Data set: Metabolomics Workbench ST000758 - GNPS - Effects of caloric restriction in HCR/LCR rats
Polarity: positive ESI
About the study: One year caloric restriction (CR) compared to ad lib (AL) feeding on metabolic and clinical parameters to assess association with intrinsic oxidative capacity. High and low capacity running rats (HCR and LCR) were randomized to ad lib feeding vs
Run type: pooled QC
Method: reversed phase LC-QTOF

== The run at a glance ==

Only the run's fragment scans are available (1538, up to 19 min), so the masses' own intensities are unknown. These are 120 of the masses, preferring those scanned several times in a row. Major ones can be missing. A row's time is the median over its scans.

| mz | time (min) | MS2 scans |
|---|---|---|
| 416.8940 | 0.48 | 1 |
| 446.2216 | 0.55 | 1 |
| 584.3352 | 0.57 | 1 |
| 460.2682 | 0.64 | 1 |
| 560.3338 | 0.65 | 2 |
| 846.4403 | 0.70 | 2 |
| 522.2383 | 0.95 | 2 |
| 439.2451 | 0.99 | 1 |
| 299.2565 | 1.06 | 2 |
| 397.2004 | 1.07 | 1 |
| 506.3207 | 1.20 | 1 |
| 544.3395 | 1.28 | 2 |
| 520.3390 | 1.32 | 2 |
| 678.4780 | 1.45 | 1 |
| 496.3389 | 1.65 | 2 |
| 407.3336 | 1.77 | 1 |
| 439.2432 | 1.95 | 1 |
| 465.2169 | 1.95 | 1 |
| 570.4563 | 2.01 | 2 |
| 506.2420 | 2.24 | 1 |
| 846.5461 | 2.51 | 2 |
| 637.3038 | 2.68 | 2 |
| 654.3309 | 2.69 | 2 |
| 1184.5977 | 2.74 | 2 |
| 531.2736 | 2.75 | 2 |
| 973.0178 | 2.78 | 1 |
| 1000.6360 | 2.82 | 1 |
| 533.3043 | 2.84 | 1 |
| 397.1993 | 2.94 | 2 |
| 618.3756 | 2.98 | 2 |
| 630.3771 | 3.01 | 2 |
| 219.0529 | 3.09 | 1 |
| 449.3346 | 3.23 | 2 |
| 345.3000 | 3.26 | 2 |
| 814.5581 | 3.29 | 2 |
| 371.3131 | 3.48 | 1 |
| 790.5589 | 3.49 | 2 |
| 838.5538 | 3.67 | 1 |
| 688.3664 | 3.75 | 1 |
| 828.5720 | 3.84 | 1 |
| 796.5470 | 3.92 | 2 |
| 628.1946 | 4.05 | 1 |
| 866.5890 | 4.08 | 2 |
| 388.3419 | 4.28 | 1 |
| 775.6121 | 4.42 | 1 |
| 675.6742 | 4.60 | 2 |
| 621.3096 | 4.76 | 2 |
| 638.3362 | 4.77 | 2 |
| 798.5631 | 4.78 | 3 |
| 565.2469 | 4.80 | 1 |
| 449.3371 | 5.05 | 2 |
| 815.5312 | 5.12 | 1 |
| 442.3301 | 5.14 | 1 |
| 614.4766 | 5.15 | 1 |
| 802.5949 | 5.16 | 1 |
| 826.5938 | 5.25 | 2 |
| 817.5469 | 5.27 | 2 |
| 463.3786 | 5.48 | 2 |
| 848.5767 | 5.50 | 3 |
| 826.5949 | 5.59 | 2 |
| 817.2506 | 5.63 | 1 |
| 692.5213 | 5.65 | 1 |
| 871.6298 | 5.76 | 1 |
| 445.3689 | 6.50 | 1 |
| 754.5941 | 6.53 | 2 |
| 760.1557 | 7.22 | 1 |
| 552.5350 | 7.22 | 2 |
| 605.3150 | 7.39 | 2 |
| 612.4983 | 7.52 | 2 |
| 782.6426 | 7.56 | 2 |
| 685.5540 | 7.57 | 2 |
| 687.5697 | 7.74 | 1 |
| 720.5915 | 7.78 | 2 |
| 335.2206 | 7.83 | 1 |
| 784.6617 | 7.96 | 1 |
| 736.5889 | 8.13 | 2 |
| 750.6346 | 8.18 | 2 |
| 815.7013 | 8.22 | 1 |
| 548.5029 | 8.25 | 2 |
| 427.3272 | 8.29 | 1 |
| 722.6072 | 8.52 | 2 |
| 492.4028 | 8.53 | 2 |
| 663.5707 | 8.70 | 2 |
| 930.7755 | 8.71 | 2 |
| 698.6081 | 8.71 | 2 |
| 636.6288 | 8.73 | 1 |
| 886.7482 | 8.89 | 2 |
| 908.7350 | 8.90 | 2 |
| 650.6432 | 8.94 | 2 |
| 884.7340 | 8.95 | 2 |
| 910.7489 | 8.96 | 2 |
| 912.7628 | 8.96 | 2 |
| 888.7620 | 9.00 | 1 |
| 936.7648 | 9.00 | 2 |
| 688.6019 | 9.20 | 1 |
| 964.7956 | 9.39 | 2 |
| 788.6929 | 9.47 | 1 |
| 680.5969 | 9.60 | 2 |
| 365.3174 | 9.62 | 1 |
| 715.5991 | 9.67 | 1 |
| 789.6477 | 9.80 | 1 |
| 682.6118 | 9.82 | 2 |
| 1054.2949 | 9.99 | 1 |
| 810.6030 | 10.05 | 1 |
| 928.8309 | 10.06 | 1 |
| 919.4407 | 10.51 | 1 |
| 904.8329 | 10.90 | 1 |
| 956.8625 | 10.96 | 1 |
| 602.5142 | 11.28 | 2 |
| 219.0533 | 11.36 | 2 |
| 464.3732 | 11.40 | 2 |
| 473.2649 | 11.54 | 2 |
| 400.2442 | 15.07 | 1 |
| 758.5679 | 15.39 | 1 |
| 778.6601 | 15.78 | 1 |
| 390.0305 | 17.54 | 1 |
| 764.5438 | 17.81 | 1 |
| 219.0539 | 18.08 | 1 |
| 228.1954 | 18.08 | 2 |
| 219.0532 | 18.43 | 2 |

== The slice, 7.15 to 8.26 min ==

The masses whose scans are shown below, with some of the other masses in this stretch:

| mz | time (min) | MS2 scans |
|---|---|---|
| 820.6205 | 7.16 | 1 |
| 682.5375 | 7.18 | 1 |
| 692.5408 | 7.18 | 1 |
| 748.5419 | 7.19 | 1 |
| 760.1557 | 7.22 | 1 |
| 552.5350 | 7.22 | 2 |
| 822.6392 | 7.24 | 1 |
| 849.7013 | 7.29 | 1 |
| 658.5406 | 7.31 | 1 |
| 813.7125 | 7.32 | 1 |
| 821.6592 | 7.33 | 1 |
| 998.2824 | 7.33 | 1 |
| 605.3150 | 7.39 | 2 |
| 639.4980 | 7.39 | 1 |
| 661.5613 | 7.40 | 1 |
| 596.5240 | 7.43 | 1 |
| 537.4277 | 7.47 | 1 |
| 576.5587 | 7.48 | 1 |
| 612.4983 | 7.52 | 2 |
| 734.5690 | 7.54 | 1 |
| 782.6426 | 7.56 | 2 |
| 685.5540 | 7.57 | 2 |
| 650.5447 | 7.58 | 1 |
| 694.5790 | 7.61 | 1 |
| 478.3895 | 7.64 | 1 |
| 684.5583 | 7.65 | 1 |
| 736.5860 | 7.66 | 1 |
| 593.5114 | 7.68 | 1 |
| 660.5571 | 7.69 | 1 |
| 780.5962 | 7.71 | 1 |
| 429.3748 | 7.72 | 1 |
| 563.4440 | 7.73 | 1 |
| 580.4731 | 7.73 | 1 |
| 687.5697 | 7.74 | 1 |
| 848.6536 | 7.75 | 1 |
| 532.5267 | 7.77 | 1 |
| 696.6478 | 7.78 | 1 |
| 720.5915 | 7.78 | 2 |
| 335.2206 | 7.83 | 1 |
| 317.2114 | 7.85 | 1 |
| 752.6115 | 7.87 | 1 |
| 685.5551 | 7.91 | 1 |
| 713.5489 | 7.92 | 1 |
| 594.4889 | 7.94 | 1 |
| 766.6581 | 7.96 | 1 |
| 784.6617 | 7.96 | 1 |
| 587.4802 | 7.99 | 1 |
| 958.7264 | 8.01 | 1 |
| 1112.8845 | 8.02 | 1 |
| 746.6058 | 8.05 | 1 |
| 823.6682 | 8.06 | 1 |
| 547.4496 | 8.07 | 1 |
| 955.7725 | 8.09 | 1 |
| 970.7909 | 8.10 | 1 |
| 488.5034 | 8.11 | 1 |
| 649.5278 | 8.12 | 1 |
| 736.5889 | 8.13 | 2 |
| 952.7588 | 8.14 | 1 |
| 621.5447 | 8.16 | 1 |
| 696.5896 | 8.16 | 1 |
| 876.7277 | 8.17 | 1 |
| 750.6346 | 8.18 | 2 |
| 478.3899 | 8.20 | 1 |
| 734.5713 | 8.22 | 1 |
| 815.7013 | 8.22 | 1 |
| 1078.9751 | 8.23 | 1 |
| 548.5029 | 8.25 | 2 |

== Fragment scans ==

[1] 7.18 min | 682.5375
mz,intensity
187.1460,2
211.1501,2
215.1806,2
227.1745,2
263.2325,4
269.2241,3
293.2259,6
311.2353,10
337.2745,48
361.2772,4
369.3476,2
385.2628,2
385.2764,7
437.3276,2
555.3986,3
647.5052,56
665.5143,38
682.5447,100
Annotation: Lipid: DG 40:8 (C43H68O5, [M+NH4]+).
Peak formulas, by exact mass:
- 293.2259 = C22H29+
- 311.2353 = C22H31O+
- 337.2745 = C21H37O3+
- 647.5052 = C43H67O4+
- 665.5143 = C43H69O5+
- 682.5447 = C43H72NO5+ precursor

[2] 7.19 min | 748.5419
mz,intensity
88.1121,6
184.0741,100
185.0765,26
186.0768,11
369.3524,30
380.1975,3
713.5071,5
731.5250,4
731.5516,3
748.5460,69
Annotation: Best ion formula, uncertain: C40H79NO9P+.
Peak formulas, by exact mass:
- 88.1121 = C5H14N+
- 184.0741 = C5H15NO4P+
- 369.3524 = C27H45+
- 731.5250 = C40H76O9P+
- 748.5460 = C40H79NO9P+ precursor

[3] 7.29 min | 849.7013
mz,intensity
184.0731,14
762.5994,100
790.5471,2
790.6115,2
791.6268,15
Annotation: Composition C47H98N2O8P+; not identified further.
Peak formulas, by exact mass:
- 184.0731 = C5H15NO4P+
- 762.5994 = C42H85NO8P+
- 791.6268 = C43H88N2O8P+

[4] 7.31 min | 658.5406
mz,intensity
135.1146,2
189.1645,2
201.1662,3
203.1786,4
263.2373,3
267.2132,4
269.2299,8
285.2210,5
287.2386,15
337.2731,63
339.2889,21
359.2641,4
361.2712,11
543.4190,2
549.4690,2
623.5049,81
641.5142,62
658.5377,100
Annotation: DG 18:2_20:4, C41H68O5, [M+NH4]+; diacylglycerol by its class-specific fragments.
Peak formulas, by exact mass:
- 203.1786 = C15H23+
- 285.2210 = C20H29O+
- 287.2386 = C20H31O+
- 337.2731 = C21H37O3+
- 339.2889 = C21H39O3+
- 623.5049 = C41H67O4+
- 641.5142 = C41H69O5+
- 658.5377 = C41H72NO5+ precursor

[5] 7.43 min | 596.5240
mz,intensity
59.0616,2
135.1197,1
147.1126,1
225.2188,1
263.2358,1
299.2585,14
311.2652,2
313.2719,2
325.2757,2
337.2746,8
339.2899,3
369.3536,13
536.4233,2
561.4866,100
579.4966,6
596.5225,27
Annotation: Best ion formula, uncertain: C36H70NO5+.
Peak formulas, by exact mass:
- 299.2585 = C18H35O3+
- 337.2746 = C21H37O3+
- 561.4866 = C36H65O4+
- 579.4966 = C36H67O5+
- 596.5225 = C36H70NO5+ precursor

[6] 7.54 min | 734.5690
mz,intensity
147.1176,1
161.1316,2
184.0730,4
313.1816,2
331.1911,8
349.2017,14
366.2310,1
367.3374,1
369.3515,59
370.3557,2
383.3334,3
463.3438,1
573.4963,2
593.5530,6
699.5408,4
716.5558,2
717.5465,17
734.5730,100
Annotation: C40H81NO8P+ fits the precursor's mass; [M+H]+ of C40H80NO8P. Structure not assigned.
Peak formulas, by exact mass:
- 184.0730 = C5H15NO4P+
- 331.1911 = C20H27O4+
- 349.2017 = C20H29O5+
- 369.3515 = C27H45+
- 383.3334 = C27H43O+
- 593.5530 = C38H73O4+
- 717.5465 = C40H78O8P+
- 734.5730 = C40H81NO8P+ precursor

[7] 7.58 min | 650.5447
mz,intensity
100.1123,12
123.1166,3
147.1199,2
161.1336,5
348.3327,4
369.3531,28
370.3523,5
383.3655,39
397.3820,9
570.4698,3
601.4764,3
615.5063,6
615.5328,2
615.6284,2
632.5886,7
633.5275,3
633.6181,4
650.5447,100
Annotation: Precursor loses H2O + NH3 to 615.5063. Fragments with one fitting formula: 123.1166 C9H15+, 100.1123 C6H14N+.

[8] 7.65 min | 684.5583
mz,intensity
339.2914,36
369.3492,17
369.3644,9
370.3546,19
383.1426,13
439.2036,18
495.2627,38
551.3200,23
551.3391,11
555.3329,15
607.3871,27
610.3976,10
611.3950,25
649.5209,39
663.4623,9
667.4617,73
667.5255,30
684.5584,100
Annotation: The fragments point to diacylglycerol: DG 18:1_22:6, C43H70O5, [M+NH4]+. Chain lengths come from the fragments; sn-positions and double-bond positions are open.
Peak formulas, by exact mass:
- 339.2914 = C21H39O3+
- 649.5209 = C43H69O4+
- 684.5584 = C43H74NO5+ precursor

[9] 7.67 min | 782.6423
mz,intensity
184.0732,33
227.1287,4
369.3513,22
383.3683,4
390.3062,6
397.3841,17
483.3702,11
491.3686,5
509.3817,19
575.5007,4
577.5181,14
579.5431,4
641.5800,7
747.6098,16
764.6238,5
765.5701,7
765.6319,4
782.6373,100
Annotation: Precursor loses H2O + NH3 to 747.6098.

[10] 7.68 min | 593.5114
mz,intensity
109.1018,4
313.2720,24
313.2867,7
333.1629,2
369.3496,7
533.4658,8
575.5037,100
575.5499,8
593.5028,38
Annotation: Ion C37H69O5+, likely [M+H]+ of C37H68O5; structure open. Class: Glycerolipids.
Peak formulas, by exact mass:
- 313.2720 = C19H37O3+
- 575.5037 = C37H67O4+

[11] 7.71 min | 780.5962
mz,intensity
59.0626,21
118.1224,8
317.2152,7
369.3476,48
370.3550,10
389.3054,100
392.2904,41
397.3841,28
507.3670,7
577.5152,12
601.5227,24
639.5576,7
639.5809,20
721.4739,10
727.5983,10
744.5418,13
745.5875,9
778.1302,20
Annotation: Precursor loses C2H8NO4P to 639.5809, C8H13NO5 to 577.5152. Fragments with one fitting formula: 118.1224 C6H16NO+.

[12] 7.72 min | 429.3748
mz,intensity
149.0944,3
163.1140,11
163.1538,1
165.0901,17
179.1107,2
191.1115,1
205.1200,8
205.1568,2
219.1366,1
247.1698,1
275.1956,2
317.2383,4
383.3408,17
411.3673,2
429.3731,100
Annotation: Best ion formula, uncertain: C29H49O2+. A better scan would help confirm this.

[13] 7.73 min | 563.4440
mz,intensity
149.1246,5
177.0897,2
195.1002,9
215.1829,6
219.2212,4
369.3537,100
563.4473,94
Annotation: Composition C38H59O3+; not identified further. Another ion of the same compound would help confirm this.
Peak formulas, by exact mass:
- 369.3537 = C27H45+
- 563.4473 = C38H59O3+ precursor

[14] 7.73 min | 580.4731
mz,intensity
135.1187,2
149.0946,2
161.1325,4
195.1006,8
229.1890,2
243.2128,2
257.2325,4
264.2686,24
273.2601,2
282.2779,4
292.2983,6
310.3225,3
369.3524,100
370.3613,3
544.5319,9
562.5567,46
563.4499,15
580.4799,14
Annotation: Composition C38H62NO3+; not identified further.
Peak formulas, by exact mass:
- 161.1325 = C12H17+
- 195.1006 = C11H15O3+
- 264.2686 = C18H34N+
- 282.2779 = C18H36NO+
- 292.2983 = C20H38N+
- 369.3524 = C27H45+

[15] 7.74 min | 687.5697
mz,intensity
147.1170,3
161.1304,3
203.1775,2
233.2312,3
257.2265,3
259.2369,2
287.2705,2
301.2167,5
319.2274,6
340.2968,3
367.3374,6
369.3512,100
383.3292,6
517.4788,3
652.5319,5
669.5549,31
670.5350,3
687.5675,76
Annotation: Ion C47H75O3+, likely [M+H]+ of C47H74O3; structure open. Class: Steroids and steroid derivatives.
Peak formulas, by exact mass:
- 301.2167 = C20H29O2+
- 319.2274 = C20H31O3+
- 367.3374 = C27H43+
- 369.3512 = C27H45+
- 383.3292 = C27H43O+
- 687.5675 = C47H75O3+ precursor

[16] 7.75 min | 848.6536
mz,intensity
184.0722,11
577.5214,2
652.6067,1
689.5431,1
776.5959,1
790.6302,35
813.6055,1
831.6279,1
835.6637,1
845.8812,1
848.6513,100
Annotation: Best ion formula, uncertain: C50H91NO7P+.

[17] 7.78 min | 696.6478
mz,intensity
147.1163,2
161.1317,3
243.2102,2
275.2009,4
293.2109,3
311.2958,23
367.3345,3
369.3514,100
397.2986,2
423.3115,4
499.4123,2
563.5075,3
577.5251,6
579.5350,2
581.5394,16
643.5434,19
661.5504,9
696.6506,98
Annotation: Best ion formula, uncertain: C43H86NO5+.
Peak formulas, by exact mass:
- 311.2958 = C20H39O2+
- 369.3514 = C27H45+
- 696.6506 = C43H86NO5+ precursor

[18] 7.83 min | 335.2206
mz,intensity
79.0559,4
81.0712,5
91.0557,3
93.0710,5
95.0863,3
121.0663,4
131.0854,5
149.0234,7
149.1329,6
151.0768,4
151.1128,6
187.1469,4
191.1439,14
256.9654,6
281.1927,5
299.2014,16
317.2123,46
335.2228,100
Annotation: Composition C20H31O4+; not identified further.
Candidates, with the chance of each:
- prostaglandin J2, CCCCCC(O)C=CC1=C(C=CCCCCC(=O)O)CCC1=O as [M+H]+ 10%
- Prostaglandin H2, CCCCCC(O)C=CC1C2CC(OO2)C1CC=CCCCC(=O)O as [M+H-H2O]+ 5%
- something else 85%
Peak formulas, by exact mass:
- 95.0863 = C7H11+
- 131.0854 = C10H11+
- 149.0234 = C8H5O3+
- 149.1329 = C11H17+
- 151.1128 = C10H15O+
- 191.1439 = C13H19O+
- 299.2014 = C20H27O2+
- 317.2123 = C20H29O3+
- 335.2228 = C20H31O4+ precursor

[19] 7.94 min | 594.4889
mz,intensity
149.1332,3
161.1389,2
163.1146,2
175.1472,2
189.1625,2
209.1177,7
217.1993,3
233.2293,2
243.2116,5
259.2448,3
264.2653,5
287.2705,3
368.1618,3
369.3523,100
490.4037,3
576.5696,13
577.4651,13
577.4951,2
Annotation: Ion C39H64NO3+, likely [M+NH4]+ of C39H60O3; structure open. Class: Steroids and steroid derivatives.
Candidates for C39H60O3 [M+NH4]+, with the chance of each:
- CC(C)CCCC(C)C1CCC2C3CC=C4CC(OC(=O)CCCCCOc5ccccc5)CCC4(C)C3CCC12C 21%
- CCCCCOc1ccc(C(=O)OC2CCC3(C)C(=CCC4C3CCC3(C)C(C(C)CCCC(C)C)CCC43)C2)cc1 19%
- CCCCCCCCC1CCC2C3CC=C4CC(OC(=O)Oc5ccc(CCCCC)cc5)CCC4(C)C3CCC12C 14%
- something else 46%
Peak formulas, by exact mass:
- 209.1177 = C12H17O3+
- 243.2116 = C18H27+
- 369.3523 = C27H45+
- 577.4651 = C39H61O3+

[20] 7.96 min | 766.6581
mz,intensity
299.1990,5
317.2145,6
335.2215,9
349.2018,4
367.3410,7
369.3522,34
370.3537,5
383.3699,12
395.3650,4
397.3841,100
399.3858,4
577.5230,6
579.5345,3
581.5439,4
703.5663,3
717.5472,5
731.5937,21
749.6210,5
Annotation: Ion C46H88NO7+, likely [M+H-H2O]+ of C46H89NO8; structure open. A better scan would help confirm this.
Peak formulas, by exact mass:
- 299.1990 = C20H27O2+
- 335.2215 = C20H31O4+
- 369.3522 = C27H45+
- 395.3650 = C29H47+
- 397.3841 = C29H49+

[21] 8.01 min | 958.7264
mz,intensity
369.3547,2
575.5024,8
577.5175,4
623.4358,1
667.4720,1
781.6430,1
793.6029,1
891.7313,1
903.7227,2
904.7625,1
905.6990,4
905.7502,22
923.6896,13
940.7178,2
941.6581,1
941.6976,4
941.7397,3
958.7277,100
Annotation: Precursor loses NH3 to 941.6976, H2O to 940.7178, H2O + NH3 to 923.6896.

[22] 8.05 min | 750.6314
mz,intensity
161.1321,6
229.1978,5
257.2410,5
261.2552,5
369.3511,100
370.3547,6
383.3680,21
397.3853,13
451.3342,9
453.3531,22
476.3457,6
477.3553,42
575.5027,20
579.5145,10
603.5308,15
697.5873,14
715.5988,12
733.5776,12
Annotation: Precursor loses H2O + NH3 to 715.5988. Fragments with one fitting formula: 161.1321 C12H17+.

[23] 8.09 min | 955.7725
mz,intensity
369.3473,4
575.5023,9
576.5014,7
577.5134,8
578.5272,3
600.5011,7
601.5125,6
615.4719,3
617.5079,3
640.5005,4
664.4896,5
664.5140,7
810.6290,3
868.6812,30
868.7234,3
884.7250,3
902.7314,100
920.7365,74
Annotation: Best ion formula, uncertain: C58H103N2O8+. Another ion of the same compound would help confirm this.
Peak formulas, by exact mass:
- 369.3473 = C22H45N2O2+
- 577.5134 = C32H69N2O6+
- 600.5011 = C38H66NO4+
- 601.5125 = C34H69N2O6+
- 664.5140 = C39H70NO7+
- 868.6812 = C54H92O8+•
- 902.7314 = C54H98N2O8+•
- 920.7365 = C58H98NO7+

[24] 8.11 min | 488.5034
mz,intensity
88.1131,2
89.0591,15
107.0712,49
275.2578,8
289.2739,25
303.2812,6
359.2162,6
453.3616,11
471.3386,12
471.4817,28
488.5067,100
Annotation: Ion C30H66NO3+, likely [M+NH4]+ of C30H62O3; structure open. Class: Organooxygen compounds.
Candidates for C30H62O3 [M+NH4]+, with the chance of each:
- 1-[2-(2-tridecoxyethoxy)ethoxy]tridecane, CCCCCCCCCCCCCOCCOCCOCCCCCCCCCCCCC 22%
- 1-[2-(2-dodecoxyethoxy)ethoxy]tetradecane, CCCCCCCCCCCCCCOCCOCCOCCCCCCCCCCCC 9%
- CCCCCCCCCCCCCCCCCCCCCCCCCCOCCOCCO (in silico) 4%
- something else 65%
Peak formulas, by exact mass:
- 107.0712 = C4H11O3+
- 275.2578 = C16H35O3+
- 289.2739 = C17H37O3+
- 488.5067 = C30H66NO3+ precursor

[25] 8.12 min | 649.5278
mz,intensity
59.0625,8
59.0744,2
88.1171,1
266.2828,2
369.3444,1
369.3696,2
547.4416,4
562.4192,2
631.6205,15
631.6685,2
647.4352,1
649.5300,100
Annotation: Composition C42H69N2O3+; not identified further. Another ion of the same compound would help confirm this.

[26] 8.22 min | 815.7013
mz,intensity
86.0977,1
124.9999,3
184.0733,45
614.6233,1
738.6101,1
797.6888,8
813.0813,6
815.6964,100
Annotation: Lipid: SM 42:1;O2 (C47H95N2O6P, [M+H]+).
Peak formulas, by exact mass:
- 124.9999 = C2H6O4P+
- 184.0733 = C5H15NO4P+
- 797.6888 = C47H94N2O5P+
- 815.6964 = C47H96N2O6P+ precursor

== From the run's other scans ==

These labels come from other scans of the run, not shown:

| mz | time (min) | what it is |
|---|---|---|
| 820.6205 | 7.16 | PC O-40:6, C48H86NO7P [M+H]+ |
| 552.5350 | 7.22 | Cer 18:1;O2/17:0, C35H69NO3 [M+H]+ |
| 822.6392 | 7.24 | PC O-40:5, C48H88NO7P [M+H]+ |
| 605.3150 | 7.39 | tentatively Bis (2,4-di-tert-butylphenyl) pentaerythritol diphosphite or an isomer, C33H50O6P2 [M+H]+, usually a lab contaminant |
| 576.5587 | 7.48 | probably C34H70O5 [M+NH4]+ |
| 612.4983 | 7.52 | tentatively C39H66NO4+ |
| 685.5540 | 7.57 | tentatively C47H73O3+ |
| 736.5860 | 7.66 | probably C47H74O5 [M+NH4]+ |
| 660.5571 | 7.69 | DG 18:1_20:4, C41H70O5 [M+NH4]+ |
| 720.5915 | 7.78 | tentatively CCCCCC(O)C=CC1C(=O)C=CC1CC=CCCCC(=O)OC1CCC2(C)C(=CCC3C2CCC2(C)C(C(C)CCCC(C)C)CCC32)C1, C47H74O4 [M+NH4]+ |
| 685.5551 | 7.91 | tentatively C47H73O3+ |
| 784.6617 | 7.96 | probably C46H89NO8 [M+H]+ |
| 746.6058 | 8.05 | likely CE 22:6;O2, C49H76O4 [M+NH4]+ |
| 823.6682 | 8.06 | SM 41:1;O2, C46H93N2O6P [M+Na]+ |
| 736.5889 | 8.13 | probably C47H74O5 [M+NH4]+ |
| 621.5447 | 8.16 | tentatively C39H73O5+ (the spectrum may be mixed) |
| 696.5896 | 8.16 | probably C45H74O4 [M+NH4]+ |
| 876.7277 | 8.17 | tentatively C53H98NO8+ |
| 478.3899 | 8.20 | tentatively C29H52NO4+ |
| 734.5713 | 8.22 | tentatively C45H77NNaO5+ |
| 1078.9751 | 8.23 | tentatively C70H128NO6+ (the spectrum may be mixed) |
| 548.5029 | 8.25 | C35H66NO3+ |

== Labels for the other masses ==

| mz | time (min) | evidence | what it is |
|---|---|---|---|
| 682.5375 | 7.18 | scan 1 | DG 40:8, C43H68O5 [M+NH4]+ |
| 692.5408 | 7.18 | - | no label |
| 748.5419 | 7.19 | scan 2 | tentatively C40H79NO9P+ |
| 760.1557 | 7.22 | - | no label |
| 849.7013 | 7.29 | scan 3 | C47H98N2O8P+ |
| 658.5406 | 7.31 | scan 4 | DG 18:2_20:4, C41H68O5 [M+NH4]+ |
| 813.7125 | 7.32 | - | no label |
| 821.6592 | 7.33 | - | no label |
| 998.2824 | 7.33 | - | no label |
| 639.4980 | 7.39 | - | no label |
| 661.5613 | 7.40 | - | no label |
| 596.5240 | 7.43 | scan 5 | tentatively C36H70NO5+ |
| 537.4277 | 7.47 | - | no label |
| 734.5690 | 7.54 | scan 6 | probably C40H80NO8P [M+H]+ |
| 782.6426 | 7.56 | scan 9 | no label |
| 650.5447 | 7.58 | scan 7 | no label |
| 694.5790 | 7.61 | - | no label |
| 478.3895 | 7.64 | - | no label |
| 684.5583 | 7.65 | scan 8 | DG 18:1_22:6, C43H70O5 [M+NH4]+ |
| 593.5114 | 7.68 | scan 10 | probably C37H68O5 [M+H]+ |
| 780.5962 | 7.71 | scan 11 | no label |
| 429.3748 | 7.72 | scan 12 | tentatively C29H49O2+ |
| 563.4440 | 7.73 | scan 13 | probably C38H59O3+ |
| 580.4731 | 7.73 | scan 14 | C38H62NO3+ |
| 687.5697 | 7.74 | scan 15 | probably C47H74O3 [M+H]+ |
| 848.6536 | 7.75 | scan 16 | tentatively C50H91NO7P+ |
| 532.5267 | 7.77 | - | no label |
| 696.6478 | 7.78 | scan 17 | tentatively C43H86NO5+ |
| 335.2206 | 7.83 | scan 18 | C20H31O4+ |
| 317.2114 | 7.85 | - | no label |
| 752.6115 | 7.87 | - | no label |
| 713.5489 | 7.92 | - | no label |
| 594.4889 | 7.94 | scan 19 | probably C39H60O3 [M+NH4]+ |
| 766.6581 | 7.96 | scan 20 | probably C46H89NO8 [M+H-H2O]+ |
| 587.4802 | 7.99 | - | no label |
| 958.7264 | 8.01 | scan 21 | no label |
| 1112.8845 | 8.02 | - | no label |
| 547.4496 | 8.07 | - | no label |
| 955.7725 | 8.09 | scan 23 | tentatively C58H103N2O8+ |
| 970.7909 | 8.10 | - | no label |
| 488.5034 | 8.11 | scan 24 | probably C30H62O3 [M+NH4]+ |
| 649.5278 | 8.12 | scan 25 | probably C42H69N2O3+ |
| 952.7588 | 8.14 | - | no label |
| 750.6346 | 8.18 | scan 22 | no label |
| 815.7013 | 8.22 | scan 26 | SM 42:1;O2, C47H95N2O6P [M+H]+ |